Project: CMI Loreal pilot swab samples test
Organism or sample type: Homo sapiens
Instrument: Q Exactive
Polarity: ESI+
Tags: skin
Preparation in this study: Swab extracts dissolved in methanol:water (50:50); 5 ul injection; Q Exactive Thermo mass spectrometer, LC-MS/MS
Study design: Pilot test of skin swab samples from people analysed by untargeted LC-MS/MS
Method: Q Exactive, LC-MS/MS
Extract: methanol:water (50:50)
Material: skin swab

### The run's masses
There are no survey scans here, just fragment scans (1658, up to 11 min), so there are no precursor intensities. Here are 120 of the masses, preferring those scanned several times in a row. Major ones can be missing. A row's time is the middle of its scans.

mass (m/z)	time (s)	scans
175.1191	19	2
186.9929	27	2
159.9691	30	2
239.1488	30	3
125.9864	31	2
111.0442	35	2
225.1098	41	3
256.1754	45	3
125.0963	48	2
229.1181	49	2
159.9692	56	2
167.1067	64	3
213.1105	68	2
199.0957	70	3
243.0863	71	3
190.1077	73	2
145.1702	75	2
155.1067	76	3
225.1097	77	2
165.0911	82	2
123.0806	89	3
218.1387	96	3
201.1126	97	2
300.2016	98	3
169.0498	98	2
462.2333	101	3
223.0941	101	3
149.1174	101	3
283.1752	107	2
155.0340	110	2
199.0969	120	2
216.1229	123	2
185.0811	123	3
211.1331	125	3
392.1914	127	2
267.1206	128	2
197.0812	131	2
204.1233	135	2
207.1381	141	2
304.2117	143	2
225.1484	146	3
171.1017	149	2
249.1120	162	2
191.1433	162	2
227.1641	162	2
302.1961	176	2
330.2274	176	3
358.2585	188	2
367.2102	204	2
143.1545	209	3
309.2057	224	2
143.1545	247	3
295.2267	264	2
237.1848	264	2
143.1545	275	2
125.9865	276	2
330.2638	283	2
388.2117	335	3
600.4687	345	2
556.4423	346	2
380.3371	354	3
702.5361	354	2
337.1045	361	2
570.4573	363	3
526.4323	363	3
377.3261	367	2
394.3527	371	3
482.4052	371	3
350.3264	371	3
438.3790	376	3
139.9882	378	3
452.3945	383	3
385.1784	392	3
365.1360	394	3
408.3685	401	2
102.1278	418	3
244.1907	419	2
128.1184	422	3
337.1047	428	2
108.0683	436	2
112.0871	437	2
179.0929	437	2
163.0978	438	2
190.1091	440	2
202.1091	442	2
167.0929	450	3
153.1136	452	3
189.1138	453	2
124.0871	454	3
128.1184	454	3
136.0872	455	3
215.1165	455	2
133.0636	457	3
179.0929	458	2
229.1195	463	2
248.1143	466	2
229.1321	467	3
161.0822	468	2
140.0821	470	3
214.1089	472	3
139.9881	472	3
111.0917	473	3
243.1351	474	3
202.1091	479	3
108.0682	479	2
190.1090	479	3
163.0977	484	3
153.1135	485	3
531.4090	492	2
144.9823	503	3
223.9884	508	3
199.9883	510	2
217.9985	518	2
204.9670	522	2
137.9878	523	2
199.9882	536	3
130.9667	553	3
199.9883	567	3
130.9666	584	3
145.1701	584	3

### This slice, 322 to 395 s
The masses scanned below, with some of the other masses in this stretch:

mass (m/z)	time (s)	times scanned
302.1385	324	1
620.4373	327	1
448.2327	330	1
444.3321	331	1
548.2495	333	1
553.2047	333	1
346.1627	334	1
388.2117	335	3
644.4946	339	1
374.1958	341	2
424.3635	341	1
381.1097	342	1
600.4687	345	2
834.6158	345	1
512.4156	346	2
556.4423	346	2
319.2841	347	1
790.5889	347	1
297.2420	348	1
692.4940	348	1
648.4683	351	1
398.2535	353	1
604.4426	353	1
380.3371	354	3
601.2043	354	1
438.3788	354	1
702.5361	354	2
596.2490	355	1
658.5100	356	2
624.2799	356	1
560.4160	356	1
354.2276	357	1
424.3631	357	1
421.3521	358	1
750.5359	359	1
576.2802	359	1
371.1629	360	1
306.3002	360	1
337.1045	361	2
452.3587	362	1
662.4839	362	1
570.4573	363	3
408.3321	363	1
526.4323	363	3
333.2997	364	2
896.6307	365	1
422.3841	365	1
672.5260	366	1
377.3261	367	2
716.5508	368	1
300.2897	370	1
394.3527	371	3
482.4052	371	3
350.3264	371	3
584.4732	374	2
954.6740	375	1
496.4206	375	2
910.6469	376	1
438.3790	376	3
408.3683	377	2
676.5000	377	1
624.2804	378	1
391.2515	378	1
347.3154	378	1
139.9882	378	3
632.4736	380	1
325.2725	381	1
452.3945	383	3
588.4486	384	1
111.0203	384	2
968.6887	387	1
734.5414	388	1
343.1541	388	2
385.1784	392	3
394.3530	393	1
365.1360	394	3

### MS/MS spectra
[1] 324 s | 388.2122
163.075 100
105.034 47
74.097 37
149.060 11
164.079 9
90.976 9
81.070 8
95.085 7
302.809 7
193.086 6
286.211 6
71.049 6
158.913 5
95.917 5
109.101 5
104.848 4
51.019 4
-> Ion formula C22H30NO5+; adduct and structure open. Confidence 0.90.
Peaks: 71.049 = C4H7O+ | 74.097 = C4H12N+ | 81.070 = C6H9+ | 95.085 = C7H11+ | 105.034 = C7H5O+ | 109.101 = C8H13+ | 149.060 = C9H9O2+ | 163.075 = C10H11O2+ | 193.086 = C11H13O3+

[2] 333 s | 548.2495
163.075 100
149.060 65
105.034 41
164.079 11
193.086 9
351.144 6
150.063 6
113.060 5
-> C28H38NO10+; most likely C28H34O10 as [M+NH4]+. No structure assigned. Confidence 0.97. Likely class: Benzene and substituted derivatives.
Peaks: 105.034 = C7H5O+ | 113.060 = C6H9O2+ | 149.060 = C9H9O2+ | 163.075 = C10H11O2+ | 193.086 = C11H13O3+ | 351.144 = C18H23O7+

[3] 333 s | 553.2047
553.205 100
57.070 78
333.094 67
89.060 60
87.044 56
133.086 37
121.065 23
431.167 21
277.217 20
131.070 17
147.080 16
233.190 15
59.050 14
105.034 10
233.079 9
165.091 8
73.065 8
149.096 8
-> Elutes with scan 2, and together they fit one molecule, C28H34O10, as [M+NH4]+ there and [M+Na]+ here. The ion is then C28H34NaO10+.
Peaks: 57.070 = C4H9+ | 59.050 = C3H7O+ | 73.065 = C4H9O+ | 87.044 = C4H7O2+ | 89.060 = C4H9O2+ | 105.034 = C7H5O+ | 121.065 = C8H9O+ | 131.070 = C6H11O3+ | 133.086 = C6H13O3+ | 147.080 = C10H11O+ | 149.096 = C10H13O+ | 165.091 = C10H13O2+ | 233.079 = C11H14NaO4+ | 233.190 = C16H25O+ | 277.217 = C18H29O2+ | 333.094 = C15H18NaO7+ | 431.167 = C21H28NaO8+ | 553.205 = C28H34NaO10+ (precursor)

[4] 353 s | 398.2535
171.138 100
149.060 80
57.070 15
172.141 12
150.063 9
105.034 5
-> C21H36NO6+; most likely C21H32O6 as [M+NH4]+. No structure assigned. Confidence 1.00. Likely class: Benzene and substituted derivatives.
Peaks: 57.070 = C4H9+ | 105.034 = C7H5O+ | 149.060 = C9H9O2+ | 171.138 = C10H19O2+
Structure candidates for C21H32O6 [M+NH4]+, most likely first: 2-[2-[2-(2-ethylhexanoyloxy)ethoxy]ethoxy]ethyl benzoate, CCCCC(CC)C(=O)OCCOCCOCCOC(=O)c1ccccc1 0.47 | not listed 0.53

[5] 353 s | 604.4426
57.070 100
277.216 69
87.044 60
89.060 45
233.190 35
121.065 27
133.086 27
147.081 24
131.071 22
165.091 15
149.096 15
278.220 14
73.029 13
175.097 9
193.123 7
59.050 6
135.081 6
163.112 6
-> C32H62NO9+; most likely C32H58O9 as [M+NH4]+. No structure assigned. Confidence 0.92. Likely class: Benzene and substituted derivatives.
Peaks: 57.070 = C4H9+ | 59.050 = C3H7O+ | 73.029 = C3H5O2+ | 87.044 = C4H7O2+ | 121.065 = C8H9O+ | 131.071 = C6H11O3+ | 135.081 = C9H11O+ | 147.081 = C10H11O+ | 149.096 = C10H13O+ | 163.112 = C11H15O+ | 165.091 = C10H13O2+ | 175.097 = C8H15O4+ | 193.123 = C12H17O2+ | 233.190 = C16H25O+ | 277.216 = C18H29O2+
Structure candidates for C32H58O9 [M+NH4]+, most likely first: CCOCCOCCOCCOCCOCCOCCOCCOCCOc1ccc(C(C)(C)CC(C)(C)C)cc1 (in silico) 0.18 | not listed 0.82

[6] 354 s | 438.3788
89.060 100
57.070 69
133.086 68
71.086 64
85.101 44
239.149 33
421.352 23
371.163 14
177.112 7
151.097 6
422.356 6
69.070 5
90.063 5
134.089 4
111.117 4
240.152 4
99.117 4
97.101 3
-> C23H52NO6+; most likely C23H48O6 as [M+NH4]+. No structure assigned. Confidence 0.98.
Peaks: 57.070 = C4H9+ | 69.070 = C5H9+ | 71.086 = C5H11+ | 85.101 = C6H13+ | 151.097 = C6H15O4+ | 239.149 = C10H23O6+ | 421.352 = C23H49O6+ (NH3 lost)

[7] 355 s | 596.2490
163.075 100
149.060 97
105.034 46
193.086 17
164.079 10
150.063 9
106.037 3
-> C32H38NO10+; most likely C32H34O10 as [M+NH4]+. No structure assigned. Confidence 0.90.
Peaks: 105.034 = C7H5O+ | 149.060 = C9H9O2+ | 163.075 = C10H11O2+ | 193.086 = C11H13O3+

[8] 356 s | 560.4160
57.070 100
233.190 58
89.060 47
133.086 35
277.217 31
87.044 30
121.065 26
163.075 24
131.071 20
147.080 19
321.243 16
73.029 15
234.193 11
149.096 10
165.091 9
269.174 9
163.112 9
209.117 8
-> C30H58NO8+; most likely C30H54O8 as [M+NH4]+. No structure assigned. Confidence 0.92.
Peaks: 57.070 = C4H9+ | 73.029 = C3H5O2+ | 87.044 = C4H7O2+ | 121.065 = C8H9O+ | 131.071 = C6H11O3+ | 147.080 = C10H11O+ | 149.096 = C10H13O+ | 163.075 = C10H11O2+ | 163.112 = C11H15O+ | 165.091 = C10H13O2+ | 209.117 = C12H17O3+ | 233.190 = C16H25O+ | 269.174 = C15H25O4+ | 277.217 = C18H29O2+

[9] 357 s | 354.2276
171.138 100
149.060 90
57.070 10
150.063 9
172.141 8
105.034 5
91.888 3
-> Ion formula C19H32NO5+; adduct and structure open. Confidence 0.91.
Peaks: 57.070 = C4H9+ | 105.034 = C7H5O+ | 149.060 = C9H9O2+ | 171.138 = C10H19O2+

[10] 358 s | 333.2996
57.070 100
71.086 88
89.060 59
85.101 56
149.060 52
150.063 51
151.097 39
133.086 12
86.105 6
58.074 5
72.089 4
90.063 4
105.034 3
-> Tentatively 2-[2-(2-tridecoxyethoxy)ethoxy]ethanol, CCCCCCCCCCCCCOCCOCCOCCO or a related isomer (C19H40O4, [M+H]+). Confidence 0.63. Likely class: Organooxygen compounds.
Peaks: 57.070 = C4H9+ | 71.086 = C5H11+ | 85.101 = C6H13+ | 151.097 = C6H15O4+

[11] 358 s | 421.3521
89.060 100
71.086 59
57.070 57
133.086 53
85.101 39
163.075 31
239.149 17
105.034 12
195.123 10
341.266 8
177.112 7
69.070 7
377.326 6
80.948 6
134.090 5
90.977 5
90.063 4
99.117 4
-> Appears at about the same time as scan 6, and together they fit one molecule, C23H48O6, as [M+NH4]+ there and [M+H]+ here. That would make the ion C23H49O6+.
Peaks: 57.070 = C4H9+ | 69.070 = C5H9+ | 71.086 = C5H11+ | 85.101 = C6H13+ | 105.034 = C7H5O+ | 195.123 = C8H19O5+ | 239.149 = C10H23O6+ | 377.326 = C21H45O5+ (C2H4O lost)
Structure candidates for C23H48O6 [M+H]+, most likely first: 2-[2-[2-[2-(2-tridecoxyethoxy)ethoxy]ethoxy]ethoxy]ethanol, CCCCCCCCCCCCCOCCOCCOCCOCCOCCO 0.48 | not listed 0.52

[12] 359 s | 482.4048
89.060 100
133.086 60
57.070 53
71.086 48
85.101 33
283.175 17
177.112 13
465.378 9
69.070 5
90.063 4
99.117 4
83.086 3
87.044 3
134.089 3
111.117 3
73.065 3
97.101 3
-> C25H56NO7+; most likely C25H52O7 as [M+NH4]+. No structure assigned. Confidence 1.00. Likely class: Organooxygen compounds.
Peaks: 57.070 = C4H9+ | 69.070 = C5H9+ | 71.086 = C5H11+ | 85.101 = C6H13+ | 283.175 = C12H27O7+ | 465.378 = C25H53O7+ (NH3 lost)

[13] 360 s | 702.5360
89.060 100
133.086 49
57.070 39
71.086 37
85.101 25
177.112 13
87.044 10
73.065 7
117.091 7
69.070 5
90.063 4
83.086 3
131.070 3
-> C35H76NO12+; most likely C35H72O12 as [M+NH4]+. No structure assigned. Confidence 0.96. Likely class: Organooxygen compounds.
Peaks: 57.070 = C4H9+ | 69.070 = C5H9+ | 71.086 = C5H11+ | 73.065 = C4H9O+ | 85.101 = C6H13+ | 87.044 = C4H7O2+ | 89.060 = C4H9O2+ | 117.091 = C6H13O2+ | 133.086 = C6H13O3+ | 177.112 = C8H17O4+

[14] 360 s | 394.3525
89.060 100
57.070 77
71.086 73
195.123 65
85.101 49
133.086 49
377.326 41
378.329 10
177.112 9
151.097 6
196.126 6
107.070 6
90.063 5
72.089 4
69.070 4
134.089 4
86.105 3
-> C21H48NO5+; most likely C21H44O5 as [M+NH4]+. No structure assigned. Confidence 0.99. Likely class: Organooxygen compounds.
Peaks: 57.070 = C4H9+ | 71.086 = C5H11+ | 85.101 = C6H13+ | 107.070 = C4H11O3+ | 151.097 = C6H15O4+ | 195.123 = C8H19O5+ | 377.326 = C21H45O5+ (NH3 lost)

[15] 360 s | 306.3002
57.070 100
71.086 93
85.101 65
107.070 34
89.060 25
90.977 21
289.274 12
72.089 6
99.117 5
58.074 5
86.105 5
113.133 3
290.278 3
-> C17H40NO3+; most likely C17H36O3 as [M+NH4]+. No structure assigned. Confidence 0.97. Likely class: Organooxygen compounds.
Peaks: 57.070 = C4H9+ | 71.086 = C5H11+ | 85.101 = C6H13+ | 99.117 = C7H15+ | 107.070 = C4H11O3+ | 289.274 = C17H37O3+ (NH3 lost)
Structure candidates for C17H36O3 [M+NH4]+, most likely first: 2-(2-tridecoxyethoxy)ethanol, CCCCCCCCCCCCCOCCOCCO 0.16 | not listed 0.84

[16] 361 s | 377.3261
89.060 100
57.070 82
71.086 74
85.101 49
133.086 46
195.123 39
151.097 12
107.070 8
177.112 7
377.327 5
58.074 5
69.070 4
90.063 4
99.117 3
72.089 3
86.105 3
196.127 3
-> Elutes with scan 14, and together they fit one molecule, C21H44O5, as [M+NH4]+ there and [M+H]+ here. Tentatively 2-[2-[2-(2-tridecoxyethoxy)ethoxy]ethoxy]ethanol, CCCCCCCCCCCCCOCCOCCOCCOCCO or a related isomer (C21H44O5, [M+H]+). Confidence 0.58. Likely class: Organooxygen compounds.
Peaks: 57.070 = C4H9+ | 69.070 = C5H9+ | 71.086 = C5H11+ | 85.101 = C6H13+ | 107.070 = C4H11O3+ | 151.097 = C6H15O4+ | 195.123 = C8H19O5+ | 377.327 = C21H45O5+ (precursor)

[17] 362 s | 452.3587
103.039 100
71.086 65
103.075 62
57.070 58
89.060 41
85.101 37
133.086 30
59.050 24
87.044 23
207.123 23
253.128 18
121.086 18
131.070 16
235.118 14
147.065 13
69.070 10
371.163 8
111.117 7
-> C23H50NO7+; most likely C23H46O7 as [M+NH4]+. No structure assigned. Confidence 0.98. Likely class: Carboxylic acids and derivatives.
Peaks: 57.070 = C4H9+ | 59.050 = C3H7O+ | 69.070 = C5H9+ | 71.086 = C5H11+ | 85.101 = C6H13+ | 87.044 = C4H7O2+ | 89.060 = C4H9O2+ | 103.039 = C4H7O3+ | 103.075 = C5H11O2+ | 111.117 = C8H15+ | 121.086 = C5H13O3+ | 131.070 = C6H11O3+ | 133.086 = C6H13O3+ | 147.065 = C6H11O4+ | 207.123 = C9H19O5+ | 235.118 = C10H19O6+ | 253.128 = C10H21O7+

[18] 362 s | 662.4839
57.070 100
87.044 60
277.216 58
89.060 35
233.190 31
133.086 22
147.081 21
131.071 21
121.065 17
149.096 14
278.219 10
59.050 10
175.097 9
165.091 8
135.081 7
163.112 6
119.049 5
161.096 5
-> C35H68NO10+; most likely C35H64O10 as [M+NH4]+. No structure assigned. Confidence 0.92.
Peaks: 57.070 = C4H9+ | 59.050 = C3H7O+ | 87.044 = C4H7O2+ | 119.049 = C8H7O+ | 121.065 = C8H9O+ | 131.071 = C6H11O3+ | 135.081 = C9H11O+ | 147.081 = C10H11O+ | 149.096 = C10H13O+ | 161.096 = C11H13O+ | 163.112 = C11H15O+ | 165.091 = C10H13O2+ | 175.097 = C8H15O4+ | 233.190 = C16H25O+ | 277.216 = C18H29O2+

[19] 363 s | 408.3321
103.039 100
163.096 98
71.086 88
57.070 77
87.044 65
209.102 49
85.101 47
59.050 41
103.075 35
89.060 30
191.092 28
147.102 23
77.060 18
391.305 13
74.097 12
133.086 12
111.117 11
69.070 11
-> C21H46NO6+; most likely C21H42O6 as [M+NH4]+. No structure assigned. Confidence 0.99. Likely class: Carboxylic acids and derivatives.
Peaks: 57.070 = C4H9+ | 59.050 = C3H7O+ | 69.070 = C5H9+ | 71.086 = C5H11+ | 77.060 = C3H9O2+ | 85.101 = C6H13+ | 87.044 = C4H7O2+ | 103.039 = C4H7O3+ | 103.075 = C5H11O2+ | 111.117 = C8H15+ | 147.102 = C7H15O3+ | 163.096 = C7H15O4+ | 191.092 = C8H15O5+ | 209.102 = C8H17O6+ | 391.305 = C21H43O6+ (NH3 lost)

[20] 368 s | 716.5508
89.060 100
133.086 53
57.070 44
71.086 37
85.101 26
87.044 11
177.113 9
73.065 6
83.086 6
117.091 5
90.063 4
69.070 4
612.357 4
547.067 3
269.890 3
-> Tentatively CCCCCCCCCCCCCCOCCOCCOCCOCCOCCOCCOCCOCCOCCOCCOCCO or a related isomer (C36H74O12, [M+NH4]+). Confidence 0.57. Likely class: Organooxygen compounds.
Peaks: 57.070 = C4H9+ | 71.086 = C5H11+ | 73.065 = C4H9O+ | 83.086 = C6H11+ | 85.101 = C6H13+ | 87.044 = C4H7O2+ | 89.060 = C4H9O2+ | 117.091 = C6H13O2+ | 133.086 = C6H13O3+ | 177.113 = C8H17O4+

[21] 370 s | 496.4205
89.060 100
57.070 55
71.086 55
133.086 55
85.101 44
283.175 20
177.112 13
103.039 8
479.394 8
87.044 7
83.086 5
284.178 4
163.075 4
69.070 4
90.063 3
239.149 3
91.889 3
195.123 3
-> C26H58NO7+; most likely C26H54O7 as [M+NH4]+. No structure assigned. Confidence 0.98. Likely class: Organooxygen compounds.
Peaks: 57.070 = C4H9+ | 71.086 = C5H11+ | 83.086 = C6H11+ | 85.101 = C6H13+ | 87.044 = C4H7O2+ | 103.039 = C4H7O3+ | 283.175 = C12H27O7+ | 479.394 = C26H55O7+ (NH3 lost)
Structure candidates for C26H54O7 [M+NH4]+, most likely first: 3,6,9,12,15,18-Hexaoxadotriacontan-1-ol, CCCCCCCCCCCCCCOCCOCCOCCOCCOCCOCCO 0.48 | not listed 0.52

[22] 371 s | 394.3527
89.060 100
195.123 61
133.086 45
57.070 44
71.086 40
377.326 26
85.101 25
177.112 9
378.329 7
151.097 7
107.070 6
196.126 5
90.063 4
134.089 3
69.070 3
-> Elutes with scan 16, and the two masses fit one molecule, C21H44O5, as [M+H]+ there and [M+NH4]+ here. So this ion is probably C21H48NO5+.
Peaks: 57.070 = C4H9+ | 71.086 = C5H11+ | 85.101 = C6H13+ | 107.070 = C4H11O3+ | 151.097 = C6H15O4+ | 195.123 = C8H19O5+ | 377.326 = C21H45O5+ (NH3 lost)

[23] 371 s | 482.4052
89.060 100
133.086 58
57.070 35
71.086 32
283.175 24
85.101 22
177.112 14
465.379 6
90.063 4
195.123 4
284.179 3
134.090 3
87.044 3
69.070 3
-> C25H56NO7+; most likely C25H52O7 as [M+NH4]+. No structure assigned. Confidence 1.00.
Peaks: 57.070 = C4H9+ | 71.086 = C5H11+ | 85.101 = C6H13+ | 283.175 = C12H27O7+ | 465.379 = C25H53O7+ (NH3 lost)

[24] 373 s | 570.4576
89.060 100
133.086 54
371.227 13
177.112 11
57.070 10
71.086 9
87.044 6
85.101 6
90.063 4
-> C29H64NO9+; most likely C29H60O9 as [M+NH4]+. No structure assigned. Confidence 0.95. Likely class: Organooxygen compounds.
Peaks: 57.070 = C4H9+ | 71.086 = C5H11+ | 85.101 = C6H13+ | 87.044 = C4H7O2+ | 89.060 = C4H9O2+ | 133.086 = C6H13O3+ | 177.112 = C8H17O4+ | 371.227 = C16H35O9+
Structure candidates for C29H60O9 [M+NH4]+, most likely first: CCCCCCCCCCCC(C)OCCOCCOCCOCCOCCOCCOCCOCCO 0.26 | CCCCCCCCCCCCCOCCOCCOCCOCCOCCOCCOCCOCCO 0.14 | CCCCCCCCCCC(CC)OCCOCCOCCOCCOCCOCCOCCOCCO (in silico) 0.04 | CCCCCCC(CCCCCC)OCCOCCOCCOCCOCCOCCOCCOCCO (in silico) 0.03 | not listed 0.53

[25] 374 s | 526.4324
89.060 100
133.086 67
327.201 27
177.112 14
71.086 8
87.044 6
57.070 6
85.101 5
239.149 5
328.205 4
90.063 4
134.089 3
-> C27H60NO8+; most likely C27H56O8 as [M+NH4]+. No structure assigned. Confidence 0.98. Likely class: Organooxygen compounds.
Peaks: 57.070 = C4H9+ | 71.086 = C5H11+ | 85.101 = C6H13+ | 87.044 = C4H7O2+ | 239.149 = C10H23O6+ | 327.201 = C14H31O8+
Structure candidates for C27H56O8 [M+NH4]+, most likely first: CCCCCCCCCCCCCOCCOCCOCCOCCOCCOCCOCCO 0.19 | CCCCCCCCCCCC(C)OCCOCCOCCOCCOCCOCCOCCO (in silico) 0.10 | not listed 0.71

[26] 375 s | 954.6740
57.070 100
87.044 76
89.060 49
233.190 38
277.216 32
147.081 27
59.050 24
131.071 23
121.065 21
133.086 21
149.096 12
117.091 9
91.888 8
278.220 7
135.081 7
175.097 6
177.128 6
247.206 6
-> By mass alone: 149.096 C10H13O+, 135.081 C9H11O+, 133.086 C6H13O3+, 131.071 C6H11O3+, 121.065 C8H9O+, 117.091 C6H13O2+, 89.060 C4H9O2+, 87.044 C4H7O2+, 59.050 C3H7O+, 57.070 C4H9+. Possible markers: 133.086 (polyethylene glycol unit), 89.060 (polyethylene glycol unit).

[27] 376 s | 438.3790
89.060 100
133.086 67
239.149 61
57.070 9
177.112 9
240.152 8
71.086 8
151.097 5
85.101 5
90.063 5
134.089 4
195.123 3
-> C23H52NO6+; most likely C23H48O6 as [M+NH4]+. No structure assigned. Confidence 0.90. Likely class: Organooxygen compounds.
Peaks: 57.070 = C4H9+ | 71.086 = C5H11+ | 85.101 = C6H13+ | 151.097 = C6H15O4+ | 239.149 = C10H23O6+
Structure candidates for C23H48O6 [M+NH4]+, most likely first: 2-[2-[2-[2-(2-tridecoxyethoxy)ethoxy]ethoxy]ethoxy]ethanol, CCCCCCCCCCCCCOCCOCCOCCOCCOCCO 0.13 | CCCCCCCCCCCC(C)OCCOCCOCCOCCOCCO (in silico) 0.08 | CCCCCCCC(CCCCC)OCCOCCOCCOCCOCCO 0.03 | not listed 0.76

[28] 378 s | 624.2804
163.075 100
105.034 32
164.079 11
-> C34H42NO10+; most likely C34H38O10 as [M+NH4]+. No structure assigned. Confidence 0.91. Likely class: Benzene and substituted derivatives. A better scan would help confirm this.
Peaks: 105.034 = C7H5O+ | 163.075 = C10H11O2+

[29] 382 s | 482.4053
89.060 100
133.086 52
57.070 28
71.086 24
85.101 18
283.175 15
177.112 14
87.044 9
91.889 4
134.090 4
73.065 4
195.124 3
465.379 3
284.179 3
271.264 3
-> C25H56NO7+; most likely C25H52O7 as [M+NH4]+. No structure assigned. Confidence 0.99. Likely class: Organooxygen compounds.
Peaks: 57.070 = C4H9+ | 71.086 = C5H11+ | 85.101 = C6H13+ | 87.044 = C4H7O2+ | 283.175 = C12H27O7+

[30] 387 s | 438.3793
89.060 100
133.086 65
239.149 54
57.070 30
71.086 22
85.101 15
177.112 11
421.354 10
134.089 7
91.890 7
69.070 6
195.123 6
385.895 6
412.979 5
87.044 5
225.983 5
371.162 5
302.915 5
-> C23H52NO6+; most likely C23H48O6 as [M+NH4]+. No structure assigned. Confidence 0.96. Likely class: Organooxygen compounds.
Peaks: 57.070 = C4H9+ | 69.070 = C5H9+ | 71.086 = C5H11+ | 85.101 = C6H13+ | 87.044 = C4H7O2+ | 195.123 = C8H19O5+ | 239.149 = C10H23O6+ | 421.354 = C23H49O6+ (NH3 lost)

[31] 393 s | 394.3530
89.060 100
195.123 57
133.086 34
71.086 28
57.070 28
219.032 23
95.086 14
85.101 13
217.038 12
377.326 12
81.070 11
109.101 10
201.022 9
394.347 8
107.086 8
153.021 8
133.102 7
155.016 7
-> C21H48NO5+; most likely C21H44O5 as [M+NH4]+. No structure assigned. Confidence 0.92. Likely class: Organooxygen compounds.
Peaks: 57.070 = C4H9+ | 71.086 = C5H11+ | 81.070 = C6H9+ | 85.101 = C6H13+ | 95.086 = C7H11+ | 107.086 = C8H11+ | 109.101 = C8H13+ | 133.102 = C10H13+ | 195.123 = C8H19O5+ | 377.326 = C21H45O5+ (NH3 lost)

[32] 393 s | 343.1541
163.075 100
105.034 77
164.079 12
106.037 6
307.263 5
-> Ion formula C20H23O5+; adduct and structure open. Confidence 1.00. Likely class: Benzene and substituted derivatives.
Peaks: 105.034 = C7H5O+ | 163.075 = C10H11O2+

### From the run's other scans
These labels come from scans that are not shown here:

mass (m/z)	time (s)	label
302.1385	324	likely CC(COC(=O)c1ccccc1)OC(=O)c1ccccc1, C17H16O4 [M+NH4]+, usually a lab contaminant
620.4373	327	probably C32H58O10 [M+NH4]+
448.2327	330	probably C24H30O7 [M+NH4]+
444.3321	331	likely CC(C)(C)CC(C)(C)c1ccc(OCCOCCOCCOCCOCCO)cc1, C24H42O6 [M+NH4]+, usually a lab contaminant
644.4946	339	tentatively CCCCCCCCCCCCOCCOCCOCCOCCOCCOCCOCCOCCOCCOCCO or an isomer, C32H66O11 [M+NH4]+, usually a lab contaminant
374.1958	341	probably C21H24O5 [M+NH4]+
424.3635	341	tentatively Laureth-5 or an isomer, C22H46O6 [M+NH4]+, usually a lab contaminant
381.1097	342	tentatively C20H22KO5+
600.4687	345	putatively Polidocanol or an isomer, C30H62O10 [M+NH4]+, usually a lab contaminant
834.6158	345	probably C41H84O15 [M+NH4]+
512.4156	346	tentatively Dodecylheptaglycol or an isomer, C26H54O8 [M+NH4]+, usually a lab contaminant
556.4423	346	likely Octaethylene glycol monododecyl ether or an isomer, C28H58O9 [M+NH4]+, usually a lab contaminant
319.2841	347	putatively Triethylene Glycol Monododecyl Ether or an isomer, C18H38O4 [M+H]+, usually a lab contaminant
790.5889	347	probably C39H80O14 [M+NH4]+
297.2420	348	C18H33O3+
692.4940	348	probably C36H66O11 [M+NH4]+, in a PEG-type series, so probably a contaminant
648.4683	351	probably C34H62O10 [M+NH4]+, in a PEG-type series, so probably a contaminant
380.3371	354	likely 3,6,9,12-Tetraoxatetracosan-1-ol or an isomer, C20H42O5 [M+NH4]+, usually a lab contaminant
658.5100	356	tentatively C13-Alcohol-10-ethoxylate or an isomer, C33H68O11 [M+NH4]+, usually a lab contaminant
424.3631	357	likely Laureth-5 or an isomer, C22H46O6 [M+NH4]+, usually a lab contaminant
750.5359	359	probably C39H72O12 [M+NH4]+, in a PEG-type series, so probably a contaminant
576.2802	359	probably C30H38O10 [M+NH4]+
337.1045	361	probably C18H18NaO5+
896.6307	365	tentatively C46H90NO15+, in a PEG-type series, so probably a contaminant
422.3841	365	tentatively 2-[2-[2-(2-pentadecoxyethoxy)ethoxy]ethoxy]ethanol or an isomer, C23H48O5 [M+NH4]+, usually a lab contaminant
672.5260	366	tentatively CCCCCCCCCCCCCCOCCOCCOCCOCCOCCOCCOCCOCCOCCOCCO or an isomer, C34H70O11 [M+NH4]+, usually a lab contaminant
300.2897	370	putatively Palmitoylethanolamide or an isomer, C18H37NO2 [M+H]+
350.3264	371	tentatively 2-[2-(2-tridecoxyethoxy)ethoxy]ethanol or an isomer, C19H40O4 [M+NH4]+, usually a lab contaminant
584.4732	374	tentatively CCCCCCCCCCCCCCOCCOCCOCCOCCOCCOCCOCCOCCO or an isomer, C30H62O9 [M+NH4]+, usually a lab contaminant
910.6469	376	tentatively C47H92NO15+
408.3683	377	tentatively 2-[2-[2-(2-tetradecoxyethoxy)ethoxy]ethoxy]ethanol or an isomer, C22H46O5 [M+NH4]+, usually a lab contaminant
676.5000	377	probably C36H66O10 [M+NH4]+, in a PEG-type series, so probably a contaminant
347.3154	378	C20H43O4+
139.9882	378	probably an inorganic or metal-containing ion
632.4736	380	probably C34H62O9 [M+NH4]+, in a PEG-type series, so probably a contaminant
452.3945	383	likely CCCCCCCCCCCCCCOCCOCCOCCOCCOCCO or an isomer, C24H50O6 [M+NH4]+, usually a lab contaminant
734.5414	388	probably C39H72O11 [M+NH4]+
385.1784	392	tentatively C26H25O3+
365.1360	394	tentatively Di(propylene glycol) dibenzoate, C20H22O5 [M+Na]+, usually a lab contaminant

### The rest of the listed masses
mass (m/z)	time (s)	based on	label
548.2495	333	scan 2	probably C28H34O10 [M+NH4]+
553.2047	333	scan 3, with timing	probably [M+Na]+ of the molecule that gives 548.2495 (C28H34O10)
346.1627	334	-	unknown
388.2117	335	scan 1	C22H30NO5+
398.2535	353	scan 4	probably C21H32O6 [M+NH4]+
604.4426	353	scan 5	probably C32H58O9 [M+NH4]+, in a PEG-type series, so probably a contaminant
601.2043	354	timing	probably [M+Na]+ of the molecule that gives 596.2490 (C32H34O10)
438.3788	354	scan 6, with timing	probably [M+NH4]+ of the molecule that gives 421.3521 (C23H48O6)
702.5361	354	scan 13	probably C35H72O12 [M+NH4]+
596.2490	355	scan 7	probably C32H34O10 [M+NH4]+
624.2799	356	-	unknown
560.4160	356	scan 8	probably C30H54O8 [M+NH4]+, in a PEG-type series, so probably a contaminant
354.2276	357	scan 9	C19H32NO5+
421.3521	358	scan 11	probably C23H48O6 [M+H]+
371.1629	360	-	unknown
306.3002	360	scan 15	probably C17H36O3 [M+NH4]+, in a PEG-type series, so probably a contaminant
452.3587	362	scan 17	probably C23H46O7 [M+NH4]+
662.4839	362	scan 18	probably C35H64O10 [M+NH4]+, in a PEG-type series, so probably a contaminant
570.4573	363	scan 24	probably C29H60O9 [M+NH4]+, in a PEG-type series, so probably a contaminant
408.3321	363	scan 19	probably C21H42O6 [M+NH4]+
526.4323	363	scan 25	probably C27H56O8 [M+NH4]+, in a PEG-type series, so probably a contaminant
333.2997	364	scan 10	tentatively 2-[2-(2-tridecoxyethoxy)ethoxy]ethanol or an isomer, C19H40O4 [M+H]+, usually a lab contaminant
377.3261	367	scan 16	tentatively 2-[2-[2-(2-tridecoxyethoxy)ethoxy]ethoxy]ethanol or an isomer, C21H44O5 [M+H]+, usually a lab contaminant
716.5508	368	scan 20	tentatively CCCCCCCCCCCCCCOCCOCCOCCOCCOCCOCCOCCOCCOCCOCCOCCO or an isomer, C36H74O12 [M+NH4]+, usually a lab contaminant
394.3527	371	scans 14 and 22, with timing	probably [M+NH4]+ of the molecule that gives 377.3261 (C21H44O5), usually a lab contaminant
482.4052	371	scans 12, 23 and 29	probably C25H52O7 [M+NH4]+, in a PEG-type series, so probably a contaminant
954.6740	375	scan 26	unknown
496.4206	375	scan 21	probably C26H54O7 [M+NH4]+, in a PEG-type series, so probably a contaminant
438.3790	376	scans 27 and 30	probably C23H48O6 [M+NH4]+, in a PEG-type series, so probably a contaminant
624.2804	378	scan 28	probably C34H38O10 [M+NH4]+
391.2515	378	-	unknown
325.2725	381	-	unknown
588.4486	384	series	probably a PEG-type polymer or detergent, in a series with steps of C2H4O
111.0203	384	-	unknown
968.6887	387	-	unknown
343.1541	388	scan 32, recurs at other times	C20H23O5+ (perhaps background, or a peak's tail)
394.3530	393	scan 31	probably C21H44O5 [M+NH4]+, in a PEG-type series, so probably a contaminant

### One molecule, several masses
- At 333 s, 2 masses probably come from one molecule, C28H34O10: 548.2495 [M+NH4]+ and 553.2047 [M+Na]+.
- At 355 s, 2 masses probably come from one molecule, C32H34O10: 596.2490 [M+NH4]+ and 601.2043 [M+Na]+.
- At 358 s, 2 masses probably come from one molecule, C23H48O6: 421.3521 [M+H]+ and 438.3788 [M+NH4]+.
- At 367 s, 2 masses probably come from one molecule, tentatively 2-[2-[2-(2-tridecoxyethoxy)ethoxy]ethoxy]ethanol or an isomer (C21H44O5), usually a lab contaminant: 377.3261 [M+H]+ and 394.3527 [M+NH4]+.